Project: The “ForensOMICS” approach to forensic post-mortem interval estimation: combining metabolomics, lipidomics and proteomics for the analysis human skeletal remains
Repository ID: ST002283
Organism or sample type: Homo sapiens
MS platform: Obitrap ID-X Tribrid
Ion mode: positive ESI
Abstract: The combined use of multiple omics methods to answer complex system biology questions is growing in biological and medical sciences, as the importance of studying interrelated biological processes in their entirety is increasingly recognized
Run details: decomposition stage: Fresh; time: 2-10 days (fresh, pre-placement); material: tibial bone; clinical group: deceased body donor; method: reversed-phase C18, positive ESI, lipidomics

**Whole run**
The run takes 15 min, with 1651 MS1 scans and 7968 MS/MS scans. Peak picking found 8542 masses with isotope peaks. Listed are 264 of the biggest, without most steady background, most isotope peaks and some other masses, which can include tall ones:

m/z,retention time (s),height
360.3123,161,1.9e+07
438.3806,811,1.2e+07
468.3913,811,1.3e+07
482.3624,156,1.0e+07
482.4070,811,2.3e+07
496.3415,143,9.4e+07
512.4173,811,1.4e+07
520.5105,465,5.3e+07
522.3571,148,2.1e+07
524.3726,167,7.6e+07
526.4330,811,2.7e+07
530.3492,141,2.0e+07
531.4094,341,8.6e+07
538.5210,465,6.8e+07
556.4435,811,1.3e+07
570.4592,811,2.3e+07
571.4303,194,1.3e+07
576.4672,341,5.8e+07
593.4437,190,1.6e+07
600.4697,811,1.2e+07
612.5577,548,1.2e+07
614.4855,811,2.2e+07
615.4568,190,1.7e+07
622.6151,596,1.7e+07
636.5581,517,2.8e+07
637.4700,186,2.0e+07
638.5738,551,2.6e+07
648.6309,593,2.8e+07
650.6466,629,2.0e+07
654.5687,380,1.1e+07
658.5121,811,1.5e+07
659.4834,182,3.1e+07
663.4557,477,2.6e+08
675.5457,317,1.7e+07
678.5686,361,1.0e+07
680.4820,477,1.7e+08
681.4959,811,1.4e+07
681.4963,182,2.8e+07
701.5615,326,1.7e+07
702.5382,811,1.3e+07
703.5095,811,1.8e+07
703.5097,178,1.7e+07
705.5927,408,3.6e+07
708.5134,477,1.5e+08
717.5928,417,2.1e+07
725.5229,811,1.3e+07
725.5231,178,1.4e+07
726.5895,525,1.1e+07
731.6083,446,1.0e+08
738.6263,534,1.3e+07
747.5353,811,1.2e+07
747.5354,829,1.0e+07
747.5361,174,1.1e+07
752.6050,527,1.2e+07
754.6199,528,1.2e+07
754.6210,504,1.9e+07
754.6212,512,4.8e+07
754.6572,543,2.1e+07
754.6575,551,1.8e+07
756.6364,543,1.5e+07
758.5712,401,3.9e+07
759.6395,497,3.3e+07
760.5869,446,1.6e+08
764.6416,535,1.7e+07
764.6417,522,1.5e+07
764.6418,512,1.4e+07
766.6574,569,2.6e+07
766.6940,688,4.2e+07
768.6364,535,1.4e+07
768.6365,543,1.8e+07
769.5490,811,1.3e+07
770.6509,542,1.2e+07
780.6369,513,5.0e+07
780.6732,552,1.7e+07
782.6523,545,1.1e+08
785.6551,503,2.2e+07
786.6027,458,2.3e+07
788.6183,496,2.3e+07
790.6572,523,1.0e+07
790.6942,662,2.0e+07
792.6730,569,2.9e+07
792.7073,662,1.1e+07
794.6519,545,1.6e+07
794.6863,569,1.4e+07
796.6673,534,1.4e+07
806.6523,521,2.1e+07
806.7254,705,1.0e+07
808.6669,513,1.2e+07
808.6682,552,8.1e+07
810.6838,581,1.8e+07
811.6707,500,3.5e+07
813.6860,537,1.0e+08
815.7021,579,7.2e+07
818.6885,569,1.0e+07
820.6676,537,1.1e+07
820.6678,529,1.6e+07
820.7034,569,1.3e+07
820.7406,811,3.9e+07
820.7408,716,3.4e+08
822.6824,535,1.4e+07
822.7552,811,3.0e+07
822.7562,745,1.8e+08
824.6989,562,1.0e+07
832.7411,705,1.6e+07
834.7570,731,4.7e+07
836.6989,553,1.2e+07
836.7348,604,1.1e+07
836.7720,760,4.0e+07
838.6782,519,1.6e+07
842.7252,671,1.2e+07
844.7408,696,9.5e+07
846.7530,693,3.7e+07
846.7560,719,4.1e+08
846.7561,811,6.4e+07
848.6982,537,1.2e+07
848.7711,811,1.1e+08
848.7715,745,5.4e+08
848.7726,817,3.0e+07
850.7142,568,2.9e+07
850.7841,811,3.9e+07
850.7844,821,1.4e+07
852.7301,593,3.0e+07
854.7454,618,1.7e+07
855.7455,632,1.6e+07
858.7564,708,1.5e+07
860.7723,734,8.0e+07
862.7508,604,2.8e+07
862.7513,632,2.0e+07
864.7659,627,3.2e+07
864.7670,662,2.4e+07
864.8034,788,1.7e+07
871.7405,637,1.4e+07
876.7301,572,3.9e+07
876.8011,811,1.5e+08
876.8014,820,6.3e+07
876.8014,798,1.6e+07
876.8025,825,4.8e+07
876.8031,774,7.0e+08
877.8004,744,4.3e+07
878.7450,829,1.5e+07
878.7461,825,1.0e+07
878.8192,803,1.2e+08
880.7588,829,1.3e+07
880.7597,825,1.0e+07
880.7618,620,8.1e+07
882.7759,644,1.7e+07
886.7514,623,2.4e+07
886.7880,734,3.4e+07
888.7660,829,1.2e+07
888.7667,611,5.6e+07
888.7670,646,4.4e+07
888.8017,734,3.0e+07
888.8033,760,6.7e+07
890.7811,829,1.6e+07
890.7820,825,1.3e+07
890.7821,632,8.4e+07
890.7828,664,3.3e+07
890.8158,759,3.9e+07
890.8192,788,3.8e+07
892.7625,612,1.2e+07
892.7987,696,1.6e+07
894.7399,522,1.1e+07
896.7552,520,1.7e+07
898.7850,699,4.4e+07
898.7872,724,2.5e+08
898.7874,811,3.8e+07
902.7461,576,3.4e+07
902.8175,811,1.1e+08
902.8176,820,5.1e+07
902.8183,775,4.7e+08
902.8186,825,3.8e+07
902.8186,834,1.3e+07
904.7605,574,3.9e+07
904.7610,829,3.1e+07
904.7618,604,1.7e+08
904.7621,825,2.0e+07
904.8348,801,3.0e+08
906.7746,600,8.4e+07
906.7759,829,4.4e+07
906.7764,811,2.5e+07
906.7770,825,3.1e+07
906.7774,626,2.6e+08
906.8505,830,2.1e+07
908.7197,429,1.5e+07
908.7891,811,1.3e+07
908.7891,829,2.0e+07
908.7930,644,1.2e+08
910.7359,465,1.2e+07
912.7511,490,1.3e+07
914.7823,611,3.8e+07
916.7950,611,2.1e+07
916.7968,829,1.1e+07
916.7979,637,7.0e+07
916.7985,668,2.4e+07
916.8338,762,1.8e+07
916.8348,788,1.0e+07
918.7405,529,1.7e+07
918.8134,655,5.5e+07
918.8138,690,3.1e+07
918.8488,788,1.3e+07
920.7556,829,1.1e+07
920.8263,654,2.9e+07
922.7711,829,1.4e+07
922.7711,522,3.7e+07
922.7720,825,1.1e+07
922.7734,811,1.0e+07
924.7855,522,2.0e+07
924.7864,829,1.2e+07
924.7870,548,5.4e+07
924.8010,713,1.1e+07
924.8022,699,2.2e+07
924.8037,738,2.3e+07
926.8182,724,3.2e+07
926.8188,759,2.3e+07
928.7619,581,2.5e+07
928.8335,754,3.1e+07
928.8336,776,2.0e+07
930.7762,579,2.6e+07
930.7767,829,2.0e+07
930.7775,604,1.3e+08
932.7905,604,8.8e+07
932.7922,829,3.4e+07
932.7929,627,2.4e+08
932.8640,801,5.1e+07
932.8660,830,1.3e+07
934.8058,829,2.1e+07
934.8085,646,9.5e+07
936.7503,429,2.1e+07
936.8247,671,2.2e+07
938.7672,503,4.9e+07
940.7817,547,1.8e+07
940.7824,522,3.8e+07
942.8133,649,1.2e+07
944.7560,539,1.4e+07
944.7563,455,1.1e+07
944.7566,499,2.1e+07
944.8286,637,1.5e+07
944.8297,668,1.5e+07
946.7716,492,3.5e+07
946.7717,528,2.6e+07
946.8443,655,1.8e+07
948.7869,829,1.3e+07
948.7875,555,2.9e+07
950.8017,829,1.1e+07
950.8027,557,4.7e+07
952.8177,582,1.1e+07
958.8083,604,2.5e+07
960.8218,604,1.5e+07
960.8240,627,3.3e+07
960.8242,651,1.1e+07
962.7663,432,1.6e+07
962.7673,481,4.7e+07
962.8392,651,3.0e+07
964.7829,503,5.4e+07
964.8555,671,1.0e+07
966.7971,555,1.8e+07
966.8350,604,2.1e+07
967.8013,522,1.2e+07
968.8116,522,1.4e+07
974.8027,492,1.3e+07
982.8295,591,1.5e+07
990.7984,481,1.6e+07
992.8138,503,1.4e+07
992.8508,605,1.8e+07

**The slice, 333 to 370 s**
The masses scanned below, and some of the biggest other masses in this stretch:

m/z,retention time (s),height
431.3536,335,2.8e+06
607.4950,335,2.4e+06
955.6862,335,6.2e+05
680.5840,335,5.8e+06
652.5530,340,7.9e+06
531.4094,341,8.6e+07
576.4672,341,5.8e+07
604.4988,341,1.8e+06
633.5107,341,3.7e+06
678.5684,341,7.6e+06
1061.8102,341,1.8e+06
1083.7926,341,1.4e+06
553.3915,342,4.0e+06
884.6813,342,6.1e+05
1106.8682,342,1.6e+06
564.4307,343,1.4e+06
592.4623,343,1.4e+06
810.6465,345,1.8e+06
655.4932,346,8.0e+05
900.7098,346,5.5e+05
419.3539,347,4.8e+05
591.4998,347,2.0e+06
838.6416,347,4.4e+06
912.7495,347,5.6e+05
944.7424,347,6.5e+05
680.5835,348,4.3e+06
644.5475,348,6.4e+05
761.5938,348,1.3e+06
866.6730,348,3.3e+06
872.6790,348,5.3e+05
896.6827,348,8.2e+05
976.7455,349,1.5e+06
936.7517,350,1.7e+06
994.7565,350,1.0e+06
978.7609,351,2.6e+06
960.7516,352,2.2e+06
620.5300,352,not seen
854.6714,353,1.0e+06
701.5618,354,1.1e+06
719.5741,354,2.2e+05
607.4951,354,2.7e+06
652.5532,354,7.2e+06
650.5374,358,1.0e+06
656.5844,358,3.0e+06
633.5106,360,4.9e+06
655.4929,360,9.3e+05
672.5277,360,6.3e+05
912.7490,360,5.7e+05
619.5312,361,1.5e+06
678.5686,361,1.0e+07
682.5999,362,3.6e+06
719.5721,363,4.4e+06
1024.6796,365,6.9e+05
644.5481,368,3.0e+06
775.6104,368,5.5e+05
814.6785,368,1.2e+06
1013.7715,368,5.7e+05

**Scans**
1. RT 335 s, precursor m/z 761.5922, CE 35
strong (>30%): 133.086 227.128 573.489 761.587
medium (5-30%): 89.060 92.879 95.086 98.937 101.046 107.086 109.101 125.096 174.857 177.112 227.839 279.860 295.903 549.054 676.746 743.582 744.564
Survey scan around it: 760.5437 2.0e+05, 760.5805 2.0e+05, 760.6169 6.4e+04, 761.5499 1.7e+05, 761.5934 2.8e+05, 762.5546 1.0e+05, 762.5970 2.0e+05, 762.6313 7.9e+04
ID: Losses from the precursor: NH3 to 744.564, H2O to 743.582. Small ions: 133.086 C6H13O3+, 125.096 C8H13O+, 109.101 C8H13+, 107.086 C8H11+, 95.086 C7H11+, 89.060 C4H9O2+. Often a marker: 133.086 (polyethylene glycol unit), 89.060 (polyethylene glycol unit); isomers are possible. No formula scored well. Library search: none.

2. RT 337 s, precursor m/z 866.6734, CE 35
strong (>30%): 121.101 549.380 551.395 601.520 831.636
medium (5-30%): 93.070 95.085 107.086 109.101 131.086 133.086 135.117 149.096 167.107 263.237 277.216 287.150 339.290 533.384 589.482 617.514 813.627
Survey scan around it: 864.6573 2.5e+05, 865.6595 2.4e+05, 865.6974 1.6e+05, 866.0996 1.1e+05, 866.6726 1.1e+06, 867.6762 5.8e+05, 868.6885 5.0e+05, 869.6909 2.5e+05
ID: Losses from the precursor: H2O + NH3 to 831.636. Small ions: 149.096 C10H13O+, 133.086 C6H13O3+, 131.086 C10H11+, 109.101 C8H13+, 107.086 C8H11+, 95.085 C7H11+, 93.070 C7H9+. No formula scored well. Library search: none.

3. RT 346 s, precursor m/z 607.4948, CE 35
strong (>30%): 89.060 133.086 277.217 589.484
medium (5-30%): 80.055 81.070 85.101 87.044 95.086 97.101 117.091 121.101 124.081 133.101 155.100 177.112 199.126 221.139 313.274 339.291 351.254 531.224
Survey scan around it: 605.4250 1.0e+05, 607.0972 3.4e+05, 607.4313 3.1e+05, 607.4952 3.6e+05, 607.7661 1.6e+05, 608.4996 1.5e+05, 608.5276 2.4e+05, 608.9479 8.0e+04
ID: Ion formula probably C37H67O6+. The spectrum may be mixed.
Annotated peaks:
- 81.070: C6H9+
- 85.101: C6H13+
- 87.044: C4H7O2+
- 95.086: C7H11+
- 97.101: C7H13+
- 117.091: C6H13O2+
- 133.101: C10H13+
- 277.217: C18H29O2+
- 313.274: C19H37O3+
- 339.291: C21H39O3+
- 351.254: C21H35O4+
- 589.484: C37H65O5+ (loss of H2O)

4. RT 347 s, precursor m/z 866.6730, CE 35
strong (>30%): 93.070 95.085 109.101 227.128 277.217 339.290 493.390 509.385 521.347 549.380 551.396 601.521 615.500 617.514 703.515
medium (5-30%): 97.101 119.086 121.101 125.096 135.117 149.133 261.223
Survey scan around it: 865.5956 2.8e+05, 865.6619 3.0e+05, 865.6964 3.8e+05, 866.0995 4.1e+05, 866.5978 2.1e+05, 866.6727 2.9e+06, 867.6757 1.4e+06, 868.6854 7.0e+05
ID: Small ions: 149.133 C11H17+, 125.096 C8H13O+, 119.086 C9H11+, 109.101 C8H13+, 97.101 C7H13+, 95.085 C7H11+, 93.070 C7H9+. No formula scored well. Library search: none.

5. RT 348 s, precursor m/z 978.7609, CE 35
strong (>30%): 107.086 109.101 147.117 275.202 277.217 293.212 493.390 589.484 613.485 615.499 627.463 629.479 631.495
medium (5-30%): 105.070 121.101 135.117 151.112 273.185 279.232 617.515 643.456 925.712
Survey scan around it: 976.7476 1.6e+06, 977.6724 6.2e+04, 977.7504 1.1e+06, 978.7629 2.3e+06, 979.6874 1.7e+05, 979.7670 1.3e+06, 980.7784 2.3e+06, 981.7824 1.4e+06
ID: Small ions: 151.112 C10H15O+, 147.117 C11H15+, 109.101 C8H13+, 107.086 C8H11+, 105.070 C8H9+. No formula scored well. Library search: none.

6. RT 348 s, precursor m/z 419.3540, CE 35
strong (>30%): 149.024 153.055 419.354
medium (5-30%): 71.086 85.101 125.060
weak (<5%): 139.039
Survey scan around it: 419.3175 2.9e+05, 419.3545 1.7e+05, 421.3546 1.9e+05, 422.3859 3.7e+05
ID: Small ions: 153.055 C8H9O3+, 125.060 C7H9O2+, 85.101 C6H13+, 71.086 C5H11+. No formula scored well. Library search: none. The spectrum may be mixed.

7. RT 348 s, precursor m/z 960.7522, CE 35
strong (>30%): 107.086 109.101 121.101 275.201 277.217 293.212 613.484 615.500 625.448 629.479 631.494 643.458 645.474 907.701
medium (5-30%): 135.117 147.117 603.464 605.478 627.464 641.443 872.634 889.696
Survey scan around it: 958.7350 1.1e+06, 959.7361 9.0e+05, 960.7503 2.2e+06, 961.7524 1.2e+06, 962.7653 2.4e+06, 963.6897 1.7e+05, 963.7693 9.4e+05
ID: Small ions: 147.117 C11H15+, 109.101 C8H13+, 107.086 C8H11+. No formula scored well. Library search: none.

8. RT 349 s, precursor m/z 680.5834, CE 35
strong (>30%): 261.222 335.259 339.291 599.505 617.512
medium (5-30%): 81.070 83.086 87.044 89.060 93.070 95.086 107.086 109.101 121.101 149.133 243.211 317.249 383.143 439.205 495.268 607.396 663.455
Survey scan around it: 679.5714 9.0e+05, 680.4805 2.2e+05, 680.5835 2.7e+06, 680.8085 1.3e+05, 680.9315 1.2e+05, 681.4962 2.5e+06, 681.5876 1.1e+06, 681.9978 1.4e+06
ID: C41H78NO6+; most likely C41H74O6 as [M+NH4]+. No structure assigned. Confidence 0.80.
Annotated peaks:
- 81.070: C6H9+
- 83.086: C6H11+
- 87.044: C4H7O2+
- 93.070: C7H9+
- 95.086: C7H11+
- 107.086: C8H11+
- 109.101: C8H13+
- 149.133: C11H17+
- 243.211: C18H27+
- 261.222: C18H29O+
- 317.249: C21H33O2+
- 335.259: C21H35O3+
- 339.291: C21H39O3+
- 599.505: C39H67O4+
- 617.512: C39H69O5+

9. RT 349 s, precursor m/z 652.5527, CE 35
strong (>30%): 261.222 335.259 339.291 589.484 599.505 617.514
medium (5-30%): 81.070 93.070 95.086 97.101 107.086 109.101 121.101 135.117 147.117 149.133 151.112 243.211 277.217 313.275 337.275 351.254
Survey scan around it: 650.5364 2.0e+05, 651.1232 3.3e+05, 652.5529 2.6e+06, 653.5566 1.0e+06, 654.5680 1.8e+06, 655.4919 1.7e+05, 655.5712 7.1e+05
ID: The ion is C39H74NO6+. Confidence 0.94. Likely class: Glycerolipids.
Annotated peaks:
- 81.070: C6H9+
- 93.070: C7H9+
- 95.086: C7H11+
- 97.101: C7H13+
- 107.086: C8H11+
- 109.101: C8H13+
- 147.117: C11H15+
- 149.133: C11H17+
- 151.112: C10H15O+
- 243.211: C18H27+
- 261.222: C18H29O+
- 277.217: C18H29O2+
- 313.275: C19H37O3+
- 335.259: C21H35O3+
- 337.275: C21H37O3+
- 339.291: C21H39O3+
- 351.254: C21H35O4+
- 589.484: C37H65O5+
- 599.505: C39H67O4+ (loss of 2 H2O + NH3)
- 617.514: C39H69O5+ (loss of H2O + NH3)

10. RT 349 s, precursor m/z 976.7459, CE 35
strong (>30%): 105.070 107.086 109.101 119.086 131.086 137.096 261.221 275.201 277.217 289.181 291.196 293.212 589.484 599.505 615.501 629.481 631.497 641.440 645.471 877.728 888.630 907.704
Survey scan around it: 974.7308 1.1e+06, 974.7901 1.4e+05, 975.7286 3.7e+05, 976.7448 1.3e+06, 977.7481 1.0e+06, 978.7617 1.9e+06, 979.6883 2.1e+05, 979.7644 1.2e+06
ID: Small ions: 137.096 C9H13O+, 131.086 C10H11+, 119.086 C9H11+, 109.101 C8H13+, 107.086 C8H11+, 105.070 C8H9+. No formula scored well. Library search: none.

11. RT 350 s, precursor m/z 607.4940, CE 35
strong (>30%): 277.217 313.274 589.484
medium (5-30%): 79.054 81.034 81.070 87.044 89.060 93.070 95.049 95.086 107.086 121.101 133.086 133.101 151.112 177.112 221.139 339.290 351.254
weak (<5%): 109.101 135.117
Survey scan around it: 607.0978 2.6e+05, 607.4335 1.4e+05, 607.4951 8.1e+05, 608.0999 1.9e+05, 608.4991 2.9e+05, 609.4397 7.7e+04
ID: Ion formula probably C37H67O6+.
Annotated peaks:
- 79.054: C6H7+
- 81.034: C5H5O+
- 81.070: C6H9+
- 87.044: C4H7O2+
- 93.070: C7H9+
- 95.049: C6H7O+
- 95.086: C7H11+
- 107.086: C8H11+
- 109.101: C8H13+
- 133.101: C10H13+
- 151.112: C10H15O+
- 277.217: C18H29O2+
- 313.274: C19H37O3+
- 339.290: C21H39O3+
- 351.254: C21H35O4+
- 589.484: C37H65O5+ (loss of H2O)

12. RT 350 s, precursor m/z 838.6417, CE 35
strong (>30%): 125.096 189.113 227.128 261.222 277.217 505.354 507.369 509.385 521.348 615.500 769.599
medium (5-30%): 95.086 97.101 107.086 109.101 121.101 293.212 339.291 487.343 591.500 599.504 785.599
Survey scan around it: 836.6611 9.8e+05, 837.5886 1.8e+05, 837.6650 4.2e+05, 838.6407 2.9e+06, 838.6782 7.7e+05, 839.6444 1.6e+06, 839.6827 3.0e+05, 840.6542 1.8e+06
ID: Ion formula probably C48H88NO10+. Confidence 0.58.
Annotated peaks:
- 95.086: C7H11+
- 97.101: C7H13+
- 107.086: C8H11+
- 109.101: C8H13+
- 125.096: C8H13O+
- 189.113: C9H17O4+
- 227.128: C12H19O4+
- 261.222: C18H29O+
- 277.217: C18H29O2+
- 293.212: C18H29O3+
- 339.291: C21H39O3+
- 505.354: C30H49O6+
- 507.369: C30H51O6+
- 509.385: C30H53O6+
- 521.348: C30H49O7+
- 591.500: C37H67O5+
- 599.504: C39H67O4+
- 615.500: C39H67O5+
- 785.599: C44H83NO10+•

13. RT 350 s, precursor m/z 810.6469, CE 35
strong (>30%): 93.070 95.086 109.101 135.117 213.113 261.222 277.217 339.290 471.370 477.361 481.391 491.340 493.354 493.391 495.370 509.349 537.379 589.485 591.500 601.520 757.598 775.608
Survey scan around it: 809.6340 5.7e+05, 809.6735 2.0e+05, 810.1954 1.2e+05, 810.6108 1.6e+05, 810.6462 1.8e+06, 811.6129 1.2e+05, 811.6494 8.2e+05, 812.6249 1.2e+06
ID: Ion formula probably C47H88NO9+.
Annotated peaks:
- 93.070: C7H9+
- 95.086: C7H11+
- 109.101: C8H13+
- 213.113: C11H17O4+
- 261.222: C18H29O+
- 277.217: C18H29O2+
- 339.290: C21H39O3+
- 471.370: C27H51O6+
- 481.391: C29H53O5+
- 493.354: C29H49O6+
- 493.391: C30H53O5+
- 495.370: C29H51O6+
- 509.349: C29H49O7+
- 537.379: C31H53O7+
- 589.485: C37H65O5+
- 591.500: C37H67O5+
- 601.520: C39H69O4+
- 757.598: C47H81O7+ (loss of 2 H2O + NH3)
- 775.608: C47H83O8+ (loss of H2O + NH3)

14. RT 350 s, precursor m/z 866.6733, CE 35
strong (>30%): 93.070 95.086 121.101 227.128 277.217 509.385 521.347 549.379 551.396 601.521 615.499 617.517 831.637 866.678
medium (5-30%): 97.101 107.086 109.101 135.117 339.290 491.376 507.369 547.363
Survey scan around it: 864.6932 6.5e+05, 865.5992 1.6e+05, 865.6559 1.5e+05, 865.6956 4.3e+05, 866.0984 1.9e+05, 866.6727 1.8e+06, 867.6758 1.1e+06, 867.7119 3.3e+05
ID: Losses from the precursor: H2O + NH3 to 831.637. Small ions: 109.101 C8H13+, 107.086 C8H11+, 97.101 C7H13+, 95.086 C7H11+, 93.070 C7H9+. No formula scored well. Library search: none.

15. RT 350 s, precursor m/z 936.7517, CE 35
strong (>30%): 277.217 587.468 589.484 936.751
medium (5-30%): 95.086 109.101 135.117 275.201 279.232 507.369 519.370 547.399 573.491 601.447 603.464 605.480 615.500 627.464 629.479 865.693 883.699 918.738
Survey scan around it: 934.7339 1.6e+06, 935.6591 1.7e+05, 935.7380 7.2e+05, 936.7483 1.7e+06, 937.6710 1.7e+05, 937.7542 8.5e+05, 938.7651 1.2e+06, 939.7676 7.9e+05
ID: Losses from the precursor: H2O to 918.738. Small ions: 109.101 C8H13+, 95.086 C7H11+. No formula scored well. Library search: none.

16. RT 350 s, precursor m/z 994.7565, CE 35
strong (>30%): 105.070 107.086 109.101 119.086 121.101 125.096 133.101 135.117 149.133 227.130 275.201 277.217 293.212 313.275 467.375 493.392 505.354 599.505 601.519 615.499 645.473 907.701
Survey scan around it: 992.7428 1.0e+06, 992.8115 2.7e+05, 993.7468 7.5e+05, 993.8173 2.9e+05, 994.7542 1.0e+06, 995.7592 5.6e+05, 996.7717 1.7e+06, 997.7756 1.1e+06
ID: Ion formula probably C57H104NO12+. Confidence 0.59.
Annotated peaks:
- 105.070: C8H9+
- 107.086: C8H11+
- 109.101: C8H13+
- 119.086: C9H11+
- 125.096: C8H13O+
- 133.101: C10H13+
- 149.133: C11H17+
- 227.130: C15H17NO+•
- 275.201: C18H27O2+
- 277.217: C18H29O2+
- 293.212: C18H29O3+
- 313.275: C19H37O3+
- 467.375: C28H51O5+
- 493.392: C33H51NO2+•
- 505.354: C30H49O6+
- 599.505: C39H67O4+
- 601.519: C39H69O4+
- 615.499: C39H67O5+
- 645.473: C39H65O7+

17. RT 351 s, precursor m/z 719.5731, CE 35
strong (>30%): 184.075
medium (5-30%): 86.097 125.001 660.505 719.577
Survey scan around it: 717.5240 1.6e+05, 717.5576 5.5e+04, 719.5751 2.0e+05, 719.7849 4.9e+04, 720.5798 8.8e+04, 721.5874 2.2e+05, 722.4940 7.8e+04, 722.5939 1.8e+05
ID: C39H80N2O7P+; most likely C39H79N2O7P as [M+H]+. No structure assigned. A better scan would help confirm this. Confidence 0.78.
Annotated peaks:
- 86.097: C5H12N+
- 184.075: C12H10NO+
- 719.577: C39H80N2O7P+ (precursor)

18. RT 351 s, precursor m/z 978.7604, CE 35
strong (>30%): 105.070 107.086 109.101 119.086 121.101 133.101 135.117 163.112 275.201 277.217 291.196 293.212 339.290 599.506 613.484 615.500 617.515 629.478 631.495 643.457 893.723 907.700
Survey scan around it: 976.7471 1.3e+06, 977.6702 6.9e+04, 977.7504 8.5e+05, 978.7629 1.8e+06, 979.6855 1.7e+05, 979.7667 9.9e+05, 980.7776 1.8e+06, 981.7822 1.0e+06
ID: Small ions: 163.112 C11H15O+, 133.101 C10H13+, 119.086 C9H11+, 109.101 C8H13+, 107.086 C8H11+, 105.070 C8H9+. No formula scored well. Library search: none.

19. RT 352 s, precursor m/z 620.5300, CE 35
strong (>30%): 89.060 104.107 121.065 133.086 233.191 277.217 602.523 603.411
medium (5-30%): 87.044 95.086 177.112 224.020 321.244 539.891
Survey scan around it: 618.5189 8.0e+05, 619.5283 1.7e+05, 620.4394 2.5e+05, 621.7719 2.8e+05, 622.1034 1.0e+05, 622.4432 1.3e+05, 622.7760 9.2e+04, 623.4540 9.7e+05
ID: Small ions: 133.086 C6H13O3+, 121.065 C8H9O+, 104.107 C5H14NO+, 95.086 C7H11+, 89.060 C4H9O2+, 87.044 C4H7O2+. Often a marker: 133.086 (polyethylene glycol unit), 104.107 (choline), 89.060 (polyethylene glycol unit); isomers are possible. No formula scored well. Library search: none.

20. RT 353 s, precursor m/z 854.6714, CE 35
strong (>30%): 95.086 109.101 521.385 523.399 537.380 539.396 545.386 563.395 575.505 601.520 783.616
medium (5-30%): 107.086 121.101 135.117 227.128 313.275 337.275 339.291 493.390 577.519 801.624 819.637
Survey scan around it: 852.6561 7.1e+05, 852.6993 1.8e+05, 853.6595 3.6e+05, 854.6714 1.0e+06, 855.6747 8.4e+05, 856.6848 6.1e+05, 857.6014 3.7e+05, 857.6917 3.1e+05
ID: Small ions: 109.101 C8H13+, 107.086 C8H11+, 95.086 C7H11+. No formula scored well. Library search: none.

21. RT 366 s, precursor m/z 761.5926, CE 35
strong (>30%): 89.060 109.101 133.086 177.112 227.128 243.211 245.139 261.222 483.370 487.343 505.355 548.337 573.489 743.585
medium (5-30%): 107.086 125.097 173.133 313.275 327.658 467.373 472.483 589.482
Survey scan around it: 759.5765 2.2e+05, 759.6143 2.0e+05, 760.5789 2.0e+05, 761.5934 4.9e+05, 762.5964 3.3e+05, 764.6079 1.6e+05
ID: Ion formula probably C44H82NaO8+. The call may need more than this one scan. Confidence 0.62.
Annotated peaks:
- 107.086: C8H11+
- 109.101: C8H13+
- 125.097: C8H13O+
- 173.133: C13H17+
- 227.128: C12H19O4+
- 243.211: C18H27+
- 245.139: C12H21O5+
- 261.222: C18H29O+
- 313.275: C19H37O3+
- 483.370: C28H51O6+
- 573.489: C37H65O4+

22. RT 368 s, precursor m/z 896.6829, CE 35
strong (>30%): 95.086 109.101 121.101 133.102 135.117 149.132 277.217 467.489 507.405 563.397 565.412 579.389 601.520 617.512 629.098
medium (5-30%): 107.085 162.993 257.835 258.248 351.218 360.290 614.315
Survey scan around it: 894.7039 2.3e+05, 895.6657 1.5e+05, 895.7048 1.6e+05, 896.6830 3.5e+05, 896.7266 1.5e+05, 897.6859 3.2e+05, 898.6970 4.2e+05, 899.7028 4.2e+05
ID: Small ions: 149.132 C11H17+, 133.102 C10H13+, 109.101 C8H13+, 107.085 C8H11+, 95.086 C7H11+. No formula scored well. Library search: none.

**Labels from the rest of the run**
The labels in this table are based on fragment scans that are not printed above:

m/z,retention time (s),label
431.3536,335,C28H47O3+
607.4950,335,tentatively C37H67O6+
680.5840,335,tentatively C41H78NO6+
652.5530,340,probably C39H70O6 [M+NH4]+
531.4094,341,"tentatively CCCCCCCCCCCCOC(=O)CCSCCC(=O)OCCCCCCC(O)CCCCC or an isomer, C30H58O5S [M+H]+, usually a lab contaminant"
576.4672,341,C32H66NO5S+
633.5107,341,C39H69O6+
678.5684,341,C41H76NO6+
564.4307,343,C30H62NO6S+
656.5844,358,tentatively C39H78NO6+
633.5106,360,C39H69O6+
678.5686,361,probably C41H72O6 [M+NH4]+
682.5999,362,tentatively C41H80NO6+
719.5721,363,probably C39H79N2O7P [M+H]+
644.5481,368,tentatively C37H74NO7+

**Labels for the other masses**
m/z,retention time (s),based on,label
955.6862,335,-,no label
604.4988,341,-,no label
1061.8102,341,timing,"probably [2M+H]+ of the molecule that gives 531.4094 (tentatively CCCCCCCCCCCCOC(=O)CCSCCC(=O)OCCCCCCC(O)CCCCC or an isomer), usually a lab contaminant"
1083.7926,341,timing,"probably [2M+Na]+ of the molecule that gives 531.4094 (tentatively CCCCCCCCCCCCOC(=O)CCSCCC(=O)OCCCCCCC(O)CCCCC or an isomer), usually a lab contaminant"
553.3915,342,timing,"probably [M+Na]+ of the molecule that gives 531.4094 (tentatively CCCCCCCCCCCCOC(=O)CCSCCC(=O)OCCCCCCC(O)CCCCC or an isomer), usually a lab contaminant"
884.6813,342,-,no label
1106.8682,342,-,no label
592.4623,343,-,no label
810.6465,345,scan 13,tentatively C47H88NO9+
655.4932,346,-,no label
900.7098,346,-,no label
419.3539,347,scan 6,no label
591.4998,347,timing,probably an in-source fragment of the molecule that gives 838.6416 (tentatively C48H88NO10+)
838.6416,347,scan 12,tentatively C48H88NO10+
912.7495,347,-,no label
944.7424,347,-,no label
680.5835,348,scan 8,probably C41H74O6 [M+NH4]+
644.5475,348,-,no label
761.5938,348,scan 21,tentatively C44H82NaO8+
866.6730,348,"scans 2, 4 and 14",no label
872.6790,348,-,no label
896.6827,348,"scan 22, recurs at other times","no label (perhaps background, or a peak's tail)"
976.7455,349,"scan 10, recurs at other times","no label (perhaps background, or a peak's tail)"
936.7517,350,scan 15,no label
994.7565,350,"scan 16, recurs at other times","tentatively C57H104NO12+ (perhaps background, or a peak's tail)"
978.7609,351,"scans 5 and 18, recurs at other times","no label (perhaps background, or a peak's tail)"
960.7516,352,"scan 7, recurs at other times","no label (perhaps background, or a peak's tail)"
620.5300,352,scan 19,no label
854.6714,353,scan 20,no label
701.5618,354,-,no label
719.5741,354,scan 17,probably C39H79N2O7P [M+H]+
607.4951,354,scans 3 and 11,tentatively C37H67O6+ (the spectrum may be mixed)
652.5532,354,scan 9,C39H74NO6+
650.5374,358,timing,probably [M+NH4]+ of the molecule that gives 633.5106 (C39H68O6)
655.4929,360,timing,probably [M+Na]+ of the molecule that gives 633.5106 (C39H68O6)
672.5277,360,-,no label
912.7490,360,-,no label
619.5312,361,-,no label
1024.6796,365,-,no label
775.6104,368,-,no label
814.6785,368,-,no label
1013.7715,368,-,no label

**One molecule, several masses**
- At 341 s, 4 masses probably come from one molecule, tentatively CCCCCCCCCCCCOC(=O)CCSCCC(=O)OCCCCCCC(O)CCCCC or an isomer (C30H58O5S), usually a lab contaminant: 531.4094 [M+H]+, 553.3915 [M+Na]+, 1061.8102 [2M+H]+ and 1083.7926 [2M+Na]+.
- At 360 s, 3 masses probably come from one molecule, C39H68O6: 633.5106 [M+H]+, 655.4929 [M+Na]+ and 650.5374 [M+NH4]+.